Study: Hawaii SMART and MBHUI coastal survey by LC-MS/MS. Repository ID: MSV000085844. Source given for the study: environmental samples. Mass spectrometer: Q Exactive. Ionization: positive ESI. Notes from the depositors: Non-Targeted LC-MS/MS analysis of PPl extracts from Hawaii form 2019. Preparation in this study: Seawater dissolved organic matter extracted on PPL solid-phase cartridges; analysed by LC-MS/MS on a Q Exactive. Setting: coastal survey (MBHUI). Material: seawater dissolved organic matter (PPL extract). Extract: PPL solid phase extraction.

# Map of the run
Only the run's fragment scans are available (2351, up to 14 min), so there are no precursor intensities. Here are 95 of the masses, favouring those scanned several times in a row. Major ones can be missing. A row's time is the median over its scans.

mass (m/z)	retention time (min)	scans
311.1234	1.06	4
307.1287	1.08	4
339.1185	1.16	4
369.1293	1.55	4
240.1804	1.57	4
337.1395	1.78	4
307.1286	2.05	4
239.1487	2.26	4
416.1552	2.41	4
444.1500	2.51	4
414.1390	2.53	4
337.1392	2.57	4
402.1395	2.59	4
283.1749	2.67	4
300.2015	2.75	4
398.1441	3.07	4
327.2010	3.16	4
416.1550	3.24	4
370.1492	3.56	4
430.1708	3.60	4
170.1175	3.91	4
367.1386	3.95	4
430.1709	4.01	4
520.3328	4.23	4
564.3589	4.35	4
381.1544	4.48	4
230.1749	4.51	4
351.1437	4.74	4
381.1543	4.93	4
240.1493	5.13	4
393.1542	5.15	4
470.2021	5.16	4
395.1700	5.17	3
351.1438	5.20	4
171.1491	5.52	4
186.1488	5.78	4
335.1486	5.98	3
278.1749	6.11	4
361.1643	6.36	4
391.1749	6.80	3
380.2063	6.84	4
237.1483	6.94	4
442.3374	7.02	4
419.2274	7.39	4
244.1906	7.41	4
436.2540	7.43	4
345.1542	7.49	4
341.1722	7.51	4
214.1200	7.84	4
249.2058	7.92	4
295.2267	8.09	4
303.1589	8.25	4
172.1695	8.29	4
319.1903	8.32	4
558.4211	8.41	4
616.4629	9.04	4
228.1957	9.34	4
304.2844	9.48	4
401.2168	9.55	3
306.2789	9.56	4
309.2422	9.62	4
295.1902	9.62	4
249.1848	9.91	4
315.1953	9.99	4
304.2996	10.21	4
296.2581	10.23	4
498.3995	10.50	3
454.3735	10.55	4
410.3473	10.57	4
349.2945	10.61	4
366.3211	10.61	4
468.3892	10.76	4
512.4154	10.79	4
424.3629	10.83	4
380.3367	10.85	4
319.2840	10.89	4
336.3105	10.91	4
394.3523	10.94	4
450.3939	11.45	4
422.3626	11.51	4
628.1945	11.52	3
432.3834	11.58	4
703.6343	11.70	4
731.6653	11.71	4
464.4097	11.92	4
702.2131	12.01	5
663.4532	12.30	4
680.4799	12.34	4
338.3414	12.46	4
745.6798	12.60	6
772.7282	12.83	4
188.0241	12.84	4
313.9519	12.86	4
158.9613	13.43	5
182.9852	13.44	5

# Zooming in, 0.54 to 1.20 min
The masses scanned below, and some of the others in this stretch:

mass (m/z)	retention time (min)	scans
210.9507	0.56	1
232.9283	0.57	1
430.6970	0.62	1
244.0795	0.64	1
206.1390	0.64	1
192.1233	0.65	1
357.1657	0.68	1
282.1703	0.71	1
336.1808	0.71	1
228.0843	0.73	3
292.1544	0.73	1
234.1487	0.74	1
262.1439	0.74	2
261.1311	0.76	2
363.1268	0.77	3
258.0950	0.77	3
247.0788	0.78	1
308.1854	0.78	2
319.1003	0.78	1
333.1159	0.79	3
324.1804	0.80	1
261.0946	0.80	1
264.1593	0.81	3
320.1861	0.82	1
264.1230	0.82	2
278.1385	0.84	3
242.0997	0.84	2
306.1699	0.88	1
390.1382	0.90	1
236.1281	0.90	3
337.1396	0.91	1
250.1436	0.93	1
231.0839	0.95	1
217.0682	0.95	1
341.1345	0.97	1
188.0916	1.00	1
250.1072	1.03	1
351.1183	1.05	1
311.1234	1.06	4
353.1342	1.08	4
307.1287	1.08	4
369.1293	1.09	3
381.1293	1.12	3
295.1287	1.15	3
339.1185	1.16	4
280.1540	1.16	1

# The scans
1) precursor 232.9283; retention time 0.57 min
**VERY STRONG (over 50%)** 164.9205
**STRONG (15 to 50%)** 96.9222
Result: Reads as inorganic or metal-containing ion. A better scan would help confirm this. Estimated probability 0.78.

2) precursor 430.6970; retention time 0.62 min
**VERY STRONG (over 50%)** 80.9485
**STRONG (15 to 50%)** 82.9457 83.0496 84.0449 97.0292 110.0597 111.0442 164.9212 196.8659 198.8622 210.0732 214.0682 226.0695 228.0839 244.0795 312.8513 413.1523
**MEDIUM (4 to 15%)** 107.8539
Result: Reads as inorganic or metal-containing ion. A better scan would help confirm this. Estimated probability 0.72.

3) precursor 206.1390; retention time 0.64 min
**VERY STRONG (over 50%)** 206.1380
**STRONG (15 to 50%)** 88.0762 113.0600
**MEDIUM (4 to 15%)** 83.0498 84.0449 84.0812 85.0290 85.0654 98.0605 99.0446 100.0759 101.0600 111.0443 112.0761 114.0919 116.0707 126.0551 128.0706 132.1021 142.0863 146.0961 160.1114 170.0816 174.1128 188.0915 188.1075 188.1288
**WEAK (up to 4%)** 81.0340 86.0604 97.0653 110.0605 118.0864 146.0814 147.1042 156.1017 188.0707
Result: Ion C9H20NO4+, likely [M+H]+ of C9H19NO4; structure open. Estimated probability 0.71.
Peak assignments: m/z 206.1380 precursor | m/z 188.1288 C9H18NO3+ (loss of H2O) | m/z 174.1128 C8H16NO3+ (loss of CH4O) | m/z 156.1017 C8H14NO2+ | m/z 146.0814 C6H12NO3+ (loss of C3H8O) | m/z 142.0863 C7H12NO2+ | m/z 132.1021 C6H14NO2+ (loss of C3H6O2) | m/z 128.0706 C6H10NO2+ | m/z 126.0551 C6H8NO2+ | m/z 118.0864 C5H12NO2+ (loss of C4H8O2) | m/z 116.0707 C5H10NO2+ (loss of C4H10O2) | m/z 114.0919 C6H12NO+ (loss of C3H8O3) | m/z 113.0600 C6H9O2+ | m/z 112.0761 C6H10NO+ | m/z 111.0443 C6H7O2+ | m/z 110.0605 C6H8NO+ | m/z 101.0600 C5H9O2+ | m/z 100.0759 C5H10NO+ | m/z 99.0446 C5H7O2+ | m/z 98.0605 C5H8NO+ | m/z 97.0653 C6H9O+ | m/z 88.0762 C4H10NO+ | m/z 86.0604 C4H8NO+ | m/z 85.0654 C5H9O+ | m/z 85.0290 C4H5O2+ | m/z 84.0812 C5H10N+ | m/z 84.0449 C4H6NO+ | m/z 83.0498 C5H7O+ | m/z 81.0340 C5H5O+

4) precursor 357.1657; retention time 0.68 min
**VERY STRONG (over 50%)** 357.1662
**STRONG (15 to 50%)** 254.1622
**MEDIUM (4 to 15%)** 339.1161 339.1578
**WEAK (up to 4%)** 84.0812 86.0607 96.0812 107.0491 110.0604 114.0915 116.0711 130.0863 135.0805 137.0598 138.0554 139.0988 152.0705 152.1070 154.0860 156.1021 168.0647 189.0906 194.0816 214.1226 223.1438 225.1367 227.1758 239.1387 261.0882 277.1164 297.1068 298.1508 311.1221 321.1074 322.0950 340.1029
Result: By mass alone: 156.1021 C8H14NO2+, 152.1070 C9H14NO+, 138.0554 C7H8NO2+, 135.0805 C9H11O+, 130.0863 C6H12NO2+, 116.0711 C5H10NO2+, 114.0915 C6H12NO+, 110.0604 C6H8NO+, 107.0491 C7H7O+, 96.0812 C6H10N+, 86.0607 C4H8NO+, 84.0812 C5H10N+. Formula: undetermined. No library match.

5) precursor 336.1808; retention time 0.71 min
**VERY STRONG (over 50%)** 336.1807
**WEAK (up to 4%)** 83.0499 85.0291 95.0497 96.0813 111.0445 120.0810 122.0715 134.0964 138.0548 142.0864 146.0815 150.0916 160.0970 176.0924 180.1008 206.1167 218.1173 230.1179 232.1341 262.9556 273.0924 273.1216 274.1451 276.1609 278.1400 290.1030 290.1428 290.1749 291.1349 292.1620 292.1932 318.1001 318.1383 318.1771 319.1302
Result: Mass differences fit CO2 to 292.1932, C2H4O2 to 276.1609. By mass alone: 160.0970 C7H14NO3+, 150.0916 C9H12NO+, 146.0815 C6H12NO3+, 142.0864 C7H12NO2+, 134.0964 C9H12N+, 122.0715 C6H8N3+, 120.0810 C8H10N+, 111.0445 C6H7O2+, 96.0813 C6H10N+, 95.0497 C6H7O+, 85.0291 C4H5O2+, 83.0499 C5H7O+. Formula: undetermined. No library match.

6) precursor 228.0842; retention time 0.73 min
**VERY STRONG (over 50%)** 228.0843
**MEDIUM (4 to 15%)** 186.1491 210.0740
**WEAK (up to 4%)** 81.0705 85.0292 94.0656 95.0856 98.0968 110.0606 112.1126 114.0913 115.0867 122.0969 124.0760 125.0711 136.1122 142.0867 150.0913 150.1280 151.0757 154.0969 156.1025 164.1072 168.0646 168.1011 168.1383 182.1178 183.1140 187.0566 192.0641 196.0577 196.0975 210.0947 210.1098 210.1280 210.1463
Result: Ion C8H15NNaO5+, likely [M+Na]+ of C8H15NO5; structure open.

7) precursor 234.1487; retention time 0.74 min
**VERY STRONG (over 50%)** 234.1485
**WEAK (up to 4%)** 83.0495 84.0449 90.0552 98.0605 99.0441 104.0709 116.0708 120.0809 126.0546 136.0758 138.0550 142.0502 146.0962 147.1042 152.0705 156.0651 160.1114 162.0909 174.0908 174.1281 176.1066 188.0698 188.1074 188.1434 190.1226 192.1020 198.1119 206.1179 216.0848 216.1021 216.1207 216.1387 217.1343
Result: Ion formula C14H20NO2+; adduct and structure open. Estimated probability 0.98.
Peak assignments: m/z 234.1485 precursor | m/z 216.1387 C14H18NO+ (loss of H2O) | m/z 206.1179 C12H16NO2+ (loss of C2H4) | m/z 192.1020 C11H14NO2+ (loss of C3H6) | m/z 190.1226 C12H16NO+ (loss of C2H4O) | m/z 188.1434 C13H18N+ (loss of CH2O2) | m/z 188.1074 C12H14NO+ (loss of C2H6O) | m/z 176.1066 C11H14NO+ (loss of C3H6O) | m/z 174.1281 C12H16N+ (loss of C2H4O2) | m/z 162.0909 C10H12NO+ (loss of C4H8O) | m/z 152.0705 C8H10NO2+ (loss of C6H10) | m/z 147.1042 C10H13N+• | m/z 146.0962 C10H12N+ (loss of C4H8O2) | m/z 138.0550 C7H8NO2+ (loss of C7H12) | m/z 136.0758 C8H10NO+ (loss of C6H10O) | m/z 126.0546 C6H8NO2+ | m/z 120.0809 C8H10N+ | m/z 116.0708 C5H10NO2+ | m/z 104.0709 C4H10NO2+ | m/z 99.0441 C5H7O2+ | m/z 98.0605 C5H8NO+ | m/z 90.0552 C3H8NO2+ | m/z 84.0449 C4H6NO+ | m/z 83.0495 C5H7O+

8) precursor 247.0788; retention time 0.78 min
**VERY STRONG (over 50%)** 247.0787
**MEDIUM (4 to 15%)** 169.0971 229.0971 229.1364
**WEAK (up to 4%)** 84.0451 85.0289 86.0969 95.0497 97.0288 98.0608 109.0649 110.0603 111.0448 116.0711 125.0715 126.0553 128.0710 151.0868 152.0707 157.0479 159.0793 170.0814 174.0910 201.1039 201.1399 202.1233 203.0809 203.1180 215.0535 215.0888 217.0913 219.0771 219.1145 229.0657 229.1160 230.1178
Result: Mass differences fit CH4O to 215.0535. By mass alone: 170.0814 C8H12NO3+, 152.0707 C8H10NO2+, 151.0868 C8H11N2O+, 128.0710 C6H10NO2+, 126.0553 C6H8NO2+, 125.0715 C6H9N2O+, 116.0711 C5H10NO2+, 111.0448 C6H7O2+, 110.0603 C6H8NO+, 109.0649 C7H9O+, 97.0288 C5H5O2+, 95.0497 C6H7O+, 85.0289 C4H5O2+. Formula: undetermined. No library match.

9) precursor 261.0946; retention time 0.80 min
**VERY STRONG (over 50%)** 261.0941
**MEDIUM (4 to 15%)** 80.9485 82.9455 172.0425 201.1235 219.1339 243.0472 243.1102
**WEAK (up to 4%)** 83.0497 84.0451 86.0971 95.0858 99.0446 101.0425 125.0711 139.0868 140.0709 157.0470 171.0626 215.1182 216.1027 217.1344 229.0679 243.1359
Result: By mass alone: 140.0709 C7H10NO2+, 139.0868 C7H11N2O+, 125.0711 C6H9N2O+, 99.0446 C5H7O2+, 95.0858 C7H11+, 86.0971 C5H12N+, 84.0451 C4H6NO+, 83.0497 C5H7O+. Formula: undetermined. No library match.

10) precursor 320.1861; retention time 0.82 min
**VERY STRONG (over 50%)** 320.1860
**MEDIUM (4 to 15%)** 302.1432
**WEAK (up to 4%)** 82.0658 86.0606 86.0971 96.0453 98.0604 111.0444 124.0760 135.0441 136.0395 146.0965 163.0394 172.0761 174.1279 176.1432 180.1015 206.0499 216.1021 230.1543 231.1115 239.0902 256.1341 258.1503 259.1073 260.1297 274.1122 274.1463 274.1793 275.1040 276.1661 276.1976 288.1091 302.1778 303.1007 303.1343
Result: Mass differences fit H2O to 302.1778, CO2 to 276.1976, C2H6O to 274.1463, C6H10O4 to 174.1279. By mass alone: 174.1279 C12H16N+, 146.0965 C10H12N+, 124.0760 C7H10NO+, 111.0444 C6H7O2+, 98.0604 C5H8NO+, 86.0971 C5H12N+, 86.0606 C4H8NO+, 82.0658 C5H8N+. Formula: undetermined. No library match.

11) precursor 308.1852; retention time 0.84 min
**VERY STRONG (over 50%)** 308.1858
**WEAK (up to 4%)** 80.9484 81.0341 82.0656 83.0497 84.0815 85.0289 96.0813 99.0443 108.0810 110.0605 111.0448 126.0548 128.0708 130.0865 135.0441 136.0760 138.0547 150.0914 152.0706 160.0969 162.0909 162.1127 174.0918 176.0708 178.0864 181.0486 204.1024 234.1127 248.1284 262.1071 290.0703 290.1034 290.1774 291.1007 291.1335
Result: Ion formula probably C17H26NO4+. Estimated probability 0.68.
Peak assignments: m/z 308.1858 precursor | m/z 248.1284 C14H18NO3+ (loss of C3H8O) | m/z 234.1127 C13H16NO3+ (loss of C4H10O) | m/z 204.1024 C12H14NO2+ | m/z 178.0864 C10H12NO2+ | m/z 176.0708 C10H10NO2+ | m/z 174.0918 C11H12NO+ | m/z 162.1127 C7H16NO3+ | m/z 162.0909 C10H12NO+ | m/z 160.0969 C7H14NO3+ | m/z 152.0706 C8H10NO2+ | m/z 150.0914 C9H12NO+ | m/z 138.0547 C7H8NO2+ | m/z 136.0760 C8H10NO+ | m/z 135.0441 C8H7O2+ | m/z 130.0865 C6H12NO2+ | m/z 128.0708 C6H10NO2+ | m/z 126.0548 C6H8NO2+ | m/z 111.0448 C6H7O2+ | m/z 110.0605 C6H8NO+ | m/z 108.0810 C7H10N+ | m/z 99.0443 C5H7O2+ | m/z 96.0813 C6H10N+ | m/z 85.0289 C4H5O2+ | m/z 84.0815 C5H10N+ | m/z 83.0497 C5H7O+ | m/z 82.0656 C5H8N+ | m/z 81.0341 C5H5O+

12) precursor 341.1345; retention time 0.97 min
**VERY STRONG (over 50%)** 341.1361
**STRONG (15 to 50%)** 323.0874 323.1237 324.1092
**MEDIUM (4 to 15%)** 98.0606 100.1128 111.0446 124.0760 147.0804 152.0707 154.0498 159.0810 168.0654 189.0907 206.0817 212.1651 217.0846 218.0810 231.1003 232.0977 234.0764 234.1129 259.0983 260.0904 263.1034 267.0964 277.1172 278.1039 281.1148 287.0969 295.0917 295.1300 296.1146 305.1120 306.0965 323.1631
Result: Ion formula C15H21N2O7+; adduct and structure open. Estimated probability 0.95.
Peak assignments: m/z 341.1361 precursor | m/z 324.1092 C15H18NO7+ (loss of NH3) | m/z 296.1146 C14H18NO6+ (loss of CH3NO) | m/z 295.1300 C14H19N2O5+ (loss of CH2O2) | m/z 281.1148 C13H17N2O5+ (loss of C2H4O2) | m/z 278.1039 C14H16NO5+ (loss of CH5NO2) | m/z 263.1034 C13H15N2O4+ (loss of C2H6O3) | m/z 260.0904 C11H16O7+• | m/z 234.1129 C13H16NO3+ | m/z 234.0764 C12H12NO4+ | m/z 232.0977 C13H14NO3+ | m/z 218.0810 C12H12NO3+ | m/z 206.0817 C11H12NO3+ | m/z 189.0907 C12H13O2+ | m/z 168.0654 C8H10NO3+ | m/z 159.0810 C11H11O+ | m/z 154.0498 C7H8NO3+ | m/z 152.0707 C8H10NO2+ | m/z 147.0804 C10H11O+ | m/z 124.0760 C7H10NO+ | m/z 111.0446 C6H7O2+ | m/z 100.1128 C6H14N+ | m/z 98.0606 C5H8NO+

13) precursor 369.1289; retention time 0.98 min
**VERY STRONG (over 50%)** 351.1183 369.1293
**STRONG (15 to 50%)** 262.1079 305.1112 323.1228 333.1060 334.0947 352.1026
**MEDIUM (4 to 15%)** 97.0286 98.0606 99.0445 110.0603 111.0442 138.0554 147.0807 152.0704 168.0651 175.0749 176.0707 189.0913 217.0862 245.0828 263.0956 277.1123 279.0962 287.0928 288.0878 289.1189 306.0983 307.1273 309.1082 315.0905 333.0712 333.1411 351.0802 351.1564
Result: Ion formula probably C16H21N2O8+. This ion alone may not settle the call.

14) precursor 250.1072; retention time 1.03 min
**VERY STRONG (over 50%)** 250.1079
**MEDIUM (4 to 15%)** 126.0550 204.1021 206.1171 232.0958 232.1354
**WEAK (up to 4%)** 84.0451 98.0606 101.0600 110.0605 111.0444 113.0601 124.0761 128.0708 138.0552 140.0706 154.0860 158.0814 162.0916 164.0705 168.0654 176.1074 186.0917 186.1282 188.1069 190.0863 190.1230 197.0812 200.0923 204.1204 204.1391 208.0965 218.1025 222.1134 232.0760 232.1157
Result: Ion formula C13H16NO4+; adduct and structure open. Estimated probability 0.99.
Peak assignments: m/z 250.1079 precursor | m/z 222.1134 C12H16NO3+ (loss of CO) | m/z 208.0965 C11H14NO3+ (loss of C2H2O) | m/z 204.1021 C12H14NO2+ (loss of CH2O2) | m/z 200.0923 C9H14NO4+ (loss of C4H2) | m/z 197.0812 C10H13O4+ (loss of C3H3N) | m/z 190.0863 C11H12NO2+ (loss of C2H4O2) | m/z 188.1069 C12H14NO+ (loss of CH2O3) | m/z 186.0917 C12H12NO+ (loss of CH2O2 + H2O) | m/z 176.1074 C11H14NO+ (loss of C2H2O3) | m/z 168.0654 C8H10NO3+ (loss of C5H6O) | m/z 164.0705 C9H10NO2+ (loss of C4H6O2) | m/z 162.0916 C10H12NO+ (loss of C3H4O3) | m/z 158.0814 C7H12NO3+ (loss of C6H4O) | m/z 154.0860 C8H12NO2+ (loss of C5H4O2) | m/z 140.0706 C7H10NO2+ | m/z 138.0552 C7H8NO2+ | m/z 128.0708 C6H10NO2+ | m/z 126.0550 C6H8NO2+ | m/z 124.0761 C7H10NO+ | m/z 113.0601 C6H9O2+ | m/z 111.0444 C6H7O2+ | m/z 110.0605 C6H8NO+ | m/z 101.0600 C5H9O2+ | m/z 98.0606 C5H8NO+ | m/z 84.0451 C4H6NO+

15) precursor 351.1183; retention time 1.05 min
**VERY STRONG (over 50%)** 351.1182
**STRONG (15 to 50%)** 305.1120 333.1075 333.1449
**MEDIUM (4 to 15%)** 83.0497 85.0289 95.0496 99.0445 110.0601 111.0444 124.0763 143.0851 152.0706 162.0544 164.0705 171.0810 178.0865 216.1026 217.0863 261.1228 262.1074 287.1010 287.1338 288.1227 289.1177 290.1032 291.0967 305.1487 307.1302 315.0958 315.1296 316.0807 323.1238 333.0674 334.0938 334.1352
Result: Ion formula probably C16H19N2O7+. A better scan would help confirm this.

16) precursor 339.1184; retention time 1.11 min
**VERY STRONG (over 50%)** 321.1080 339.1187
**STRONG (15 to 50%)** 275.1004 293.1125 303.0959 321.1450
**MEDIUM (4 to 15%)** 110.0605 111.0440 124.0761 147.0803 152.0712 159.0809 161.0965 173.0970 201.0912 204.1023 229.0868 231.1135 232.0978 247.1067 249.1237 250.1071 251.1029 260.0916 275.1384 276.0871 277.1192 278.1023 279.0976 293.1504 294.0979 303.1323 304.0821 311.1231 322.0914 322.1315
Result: Ion C15H19N2O7+, likely [M+H]+ of C15H18N2O7; structure open.

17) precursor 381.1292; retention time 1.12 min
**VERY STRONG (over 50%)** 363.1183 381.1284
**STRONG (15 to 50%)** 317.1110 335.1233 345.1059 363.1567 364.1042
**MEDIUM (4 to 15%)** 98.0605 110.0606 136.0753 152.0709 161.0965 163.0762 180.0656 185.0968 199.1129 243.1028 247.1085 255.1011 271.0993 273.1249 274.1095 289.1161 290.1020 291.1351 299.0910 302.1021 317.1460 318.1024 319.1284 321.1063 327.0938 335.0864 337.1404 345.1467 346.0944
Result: Ion formula probably C17H21N2O8+. A better scan would help confirm this.

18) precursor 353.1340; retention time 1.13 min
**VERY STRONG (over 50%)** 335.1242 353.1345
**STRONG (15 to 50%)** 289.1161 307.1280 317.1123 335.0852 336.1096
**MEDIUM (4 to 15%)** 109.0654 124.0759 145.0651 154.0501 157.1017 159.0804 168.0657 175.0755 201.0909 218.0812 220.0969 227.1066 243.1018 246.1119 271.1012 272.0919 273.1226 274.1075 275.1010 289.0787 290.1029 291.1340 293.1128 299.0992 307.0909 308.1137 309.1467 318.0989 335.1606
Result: Ion formula probably C16H21N2O7+. Estimated probability 0.60.
Peak assignments: m/z 353.1345 precursor | m/z 336.1096 C16H18NO7+ (loss of NH3) | m/z 335.1242 C16H19N2O6+ (loss of H2O) | m/z 318.0989 C16H16NO6+ (loss of H2O + NH3) | m/z 308.1137 C15H18NO6+ (loss of CH3NO) | m/z 291.1340 C15H19N2O4+ (loss of CH2O3) | m/z 290.1029 C15H16NO5+ (loss of CH5NO2) | m/z 289.1161 C12H19NO7+• | m/z 275.1010 C11H17NO7+• | m/z 274.1075 C15H16NO4+ (loss of CH5NO3) | m/z 272.0919 C15H14NO4+ | m/z 243.1018 C15H15O3+ | m/z 227.1066 C15H15O2+ | m/z 220.0969 C12H14NO3+ | m/z 218.0812 C12H12NO3+ | m/z 201.0909 C13H13O2+ | m/z 175.0755 C11H11O2+ | m/z 168.0657 C8H10NO3+ | m/z 159.0804 C11H11O+ | m/z 157.1017 C12H13+ | m/z 154.0501 C7H8NO3+ | m/z 145.0651 C10H9O+ | m/z 124.0759 C7H10NO+ | m/z 109.0654 C7H9O+

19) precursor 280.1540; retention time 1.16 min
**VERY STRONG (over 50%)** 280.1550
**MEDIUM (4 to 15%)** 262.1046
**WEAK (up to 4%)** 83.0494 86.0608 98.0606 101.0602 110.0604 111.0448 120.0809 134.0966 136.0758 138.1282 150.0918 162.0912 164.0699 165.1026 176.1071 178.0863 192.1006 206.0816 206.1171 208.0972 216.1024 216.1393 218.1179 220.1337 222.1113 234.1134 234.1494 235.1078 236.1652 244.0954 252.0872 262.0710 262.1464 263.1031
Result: Ion formula C15H22NO4+; adduct and structure open. Estimated probability 0.92.
Peak assignments: m/z 280.1550 precursor | m/z 236.1652 C14H22NO2+ (loss of CO2) | m/z 234.1494 C14H20NO2+ (loss of CH2O2) | m/z 234.1134 C13H16NO3+ (loss of C2H6O) | m/z 220.1337 C13H18NO2+ (loss of C2H4O2) | m/z 218.1179 C13H16NO2+ (loss of C2H6O2) | m/z 216.1393 C14H18NO+ (loss of CH2O2 + H2O) | m/z 216.1024 C13H14NO2+ | m/z 208.0972 C11H14NO3+ (loss of C4H8O) | m/z 206.0816 C11H12NO3+ (loss of C4H10O) | m/z 178.0863 C10H12NO2+ | m/z 176.1071 C11H14NO+ | m/z 162.0912 C10H12NO+ | m/z 150.0918 C9H12NO+ | m/z 138.1282 C9H16N+ | m/z 136.0758 C8H10NO+ | m/z 134.0966 C9H12N+ | m/z 120.0809 C8H10N+ | m/z 111.0448 C6H7O2+ | m/z 110.0604 C6H8NO+ | m/z 101.0602 C5H9O2+ | m/z 98.0606 C5H8NO+ | m/z 86.0608 C4H8NO+ | m/z 83.0494 C5H7O+

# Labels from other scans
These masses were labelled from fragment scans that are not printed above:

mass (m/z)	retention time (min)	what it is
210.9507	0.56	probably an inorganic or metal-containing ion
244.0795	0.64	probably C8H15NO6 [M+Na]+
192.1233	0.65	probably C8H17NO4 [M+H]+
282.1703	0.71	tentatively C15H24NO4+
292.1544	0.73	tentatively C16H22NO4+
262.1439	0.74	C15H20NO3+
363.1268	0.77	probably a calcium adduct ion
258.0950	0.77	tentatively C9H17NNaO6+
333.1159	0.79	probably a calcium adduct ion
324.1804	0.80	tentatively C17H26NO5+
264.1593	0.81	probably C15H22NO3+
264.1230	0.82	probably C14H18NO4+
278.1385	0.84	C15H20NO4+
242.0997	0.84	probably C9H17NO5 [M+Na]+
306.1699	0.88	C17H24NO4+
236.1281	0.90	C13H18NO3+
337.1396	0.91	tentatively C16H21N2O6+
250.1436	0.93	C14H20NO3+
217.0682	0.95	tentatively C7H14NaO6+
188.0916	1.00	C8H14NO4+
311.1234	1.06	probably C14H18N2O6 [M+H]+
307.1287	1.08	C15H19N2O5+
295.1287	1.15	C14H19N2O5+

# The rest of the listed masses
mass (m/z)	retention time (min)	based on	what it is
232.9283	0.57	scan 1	probably an inorganic or metal-containing ion
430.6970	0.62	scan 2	probably an inorganic or metal-containing ion
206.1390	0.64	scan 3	probably C9H19NO4 [M+H]+
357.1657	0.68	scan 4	unknown
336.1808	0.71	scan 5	unknown
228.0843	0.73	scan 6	probably C8H15NO5 [M+Na]+
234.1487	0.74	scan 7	C14H20NO2+
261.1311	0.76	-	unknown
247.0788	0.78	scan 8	unknown
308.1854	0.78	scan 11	tentatively C17H26NO4+
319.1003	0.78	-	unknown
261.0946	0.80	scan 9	unknown
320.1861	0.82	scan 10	unknown
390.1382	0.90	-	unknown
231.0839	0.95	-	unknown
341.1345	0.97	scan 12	C15H21N2O7+
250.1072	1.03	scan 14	C13H16NO4+
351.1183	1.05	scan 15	tentatively C16H19N2O7+
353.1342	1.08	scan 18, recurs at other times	tentatively C16H21N2O7+ (perhaps background, or a peak's tail)
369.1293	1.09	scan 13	tentatively C16H21N2O8+
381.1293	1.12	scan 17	tentatively C17H21N2O8+
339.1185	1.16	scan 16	probably C15H18N2O7 [M+H]+
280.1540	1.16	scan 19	C15H22NO4+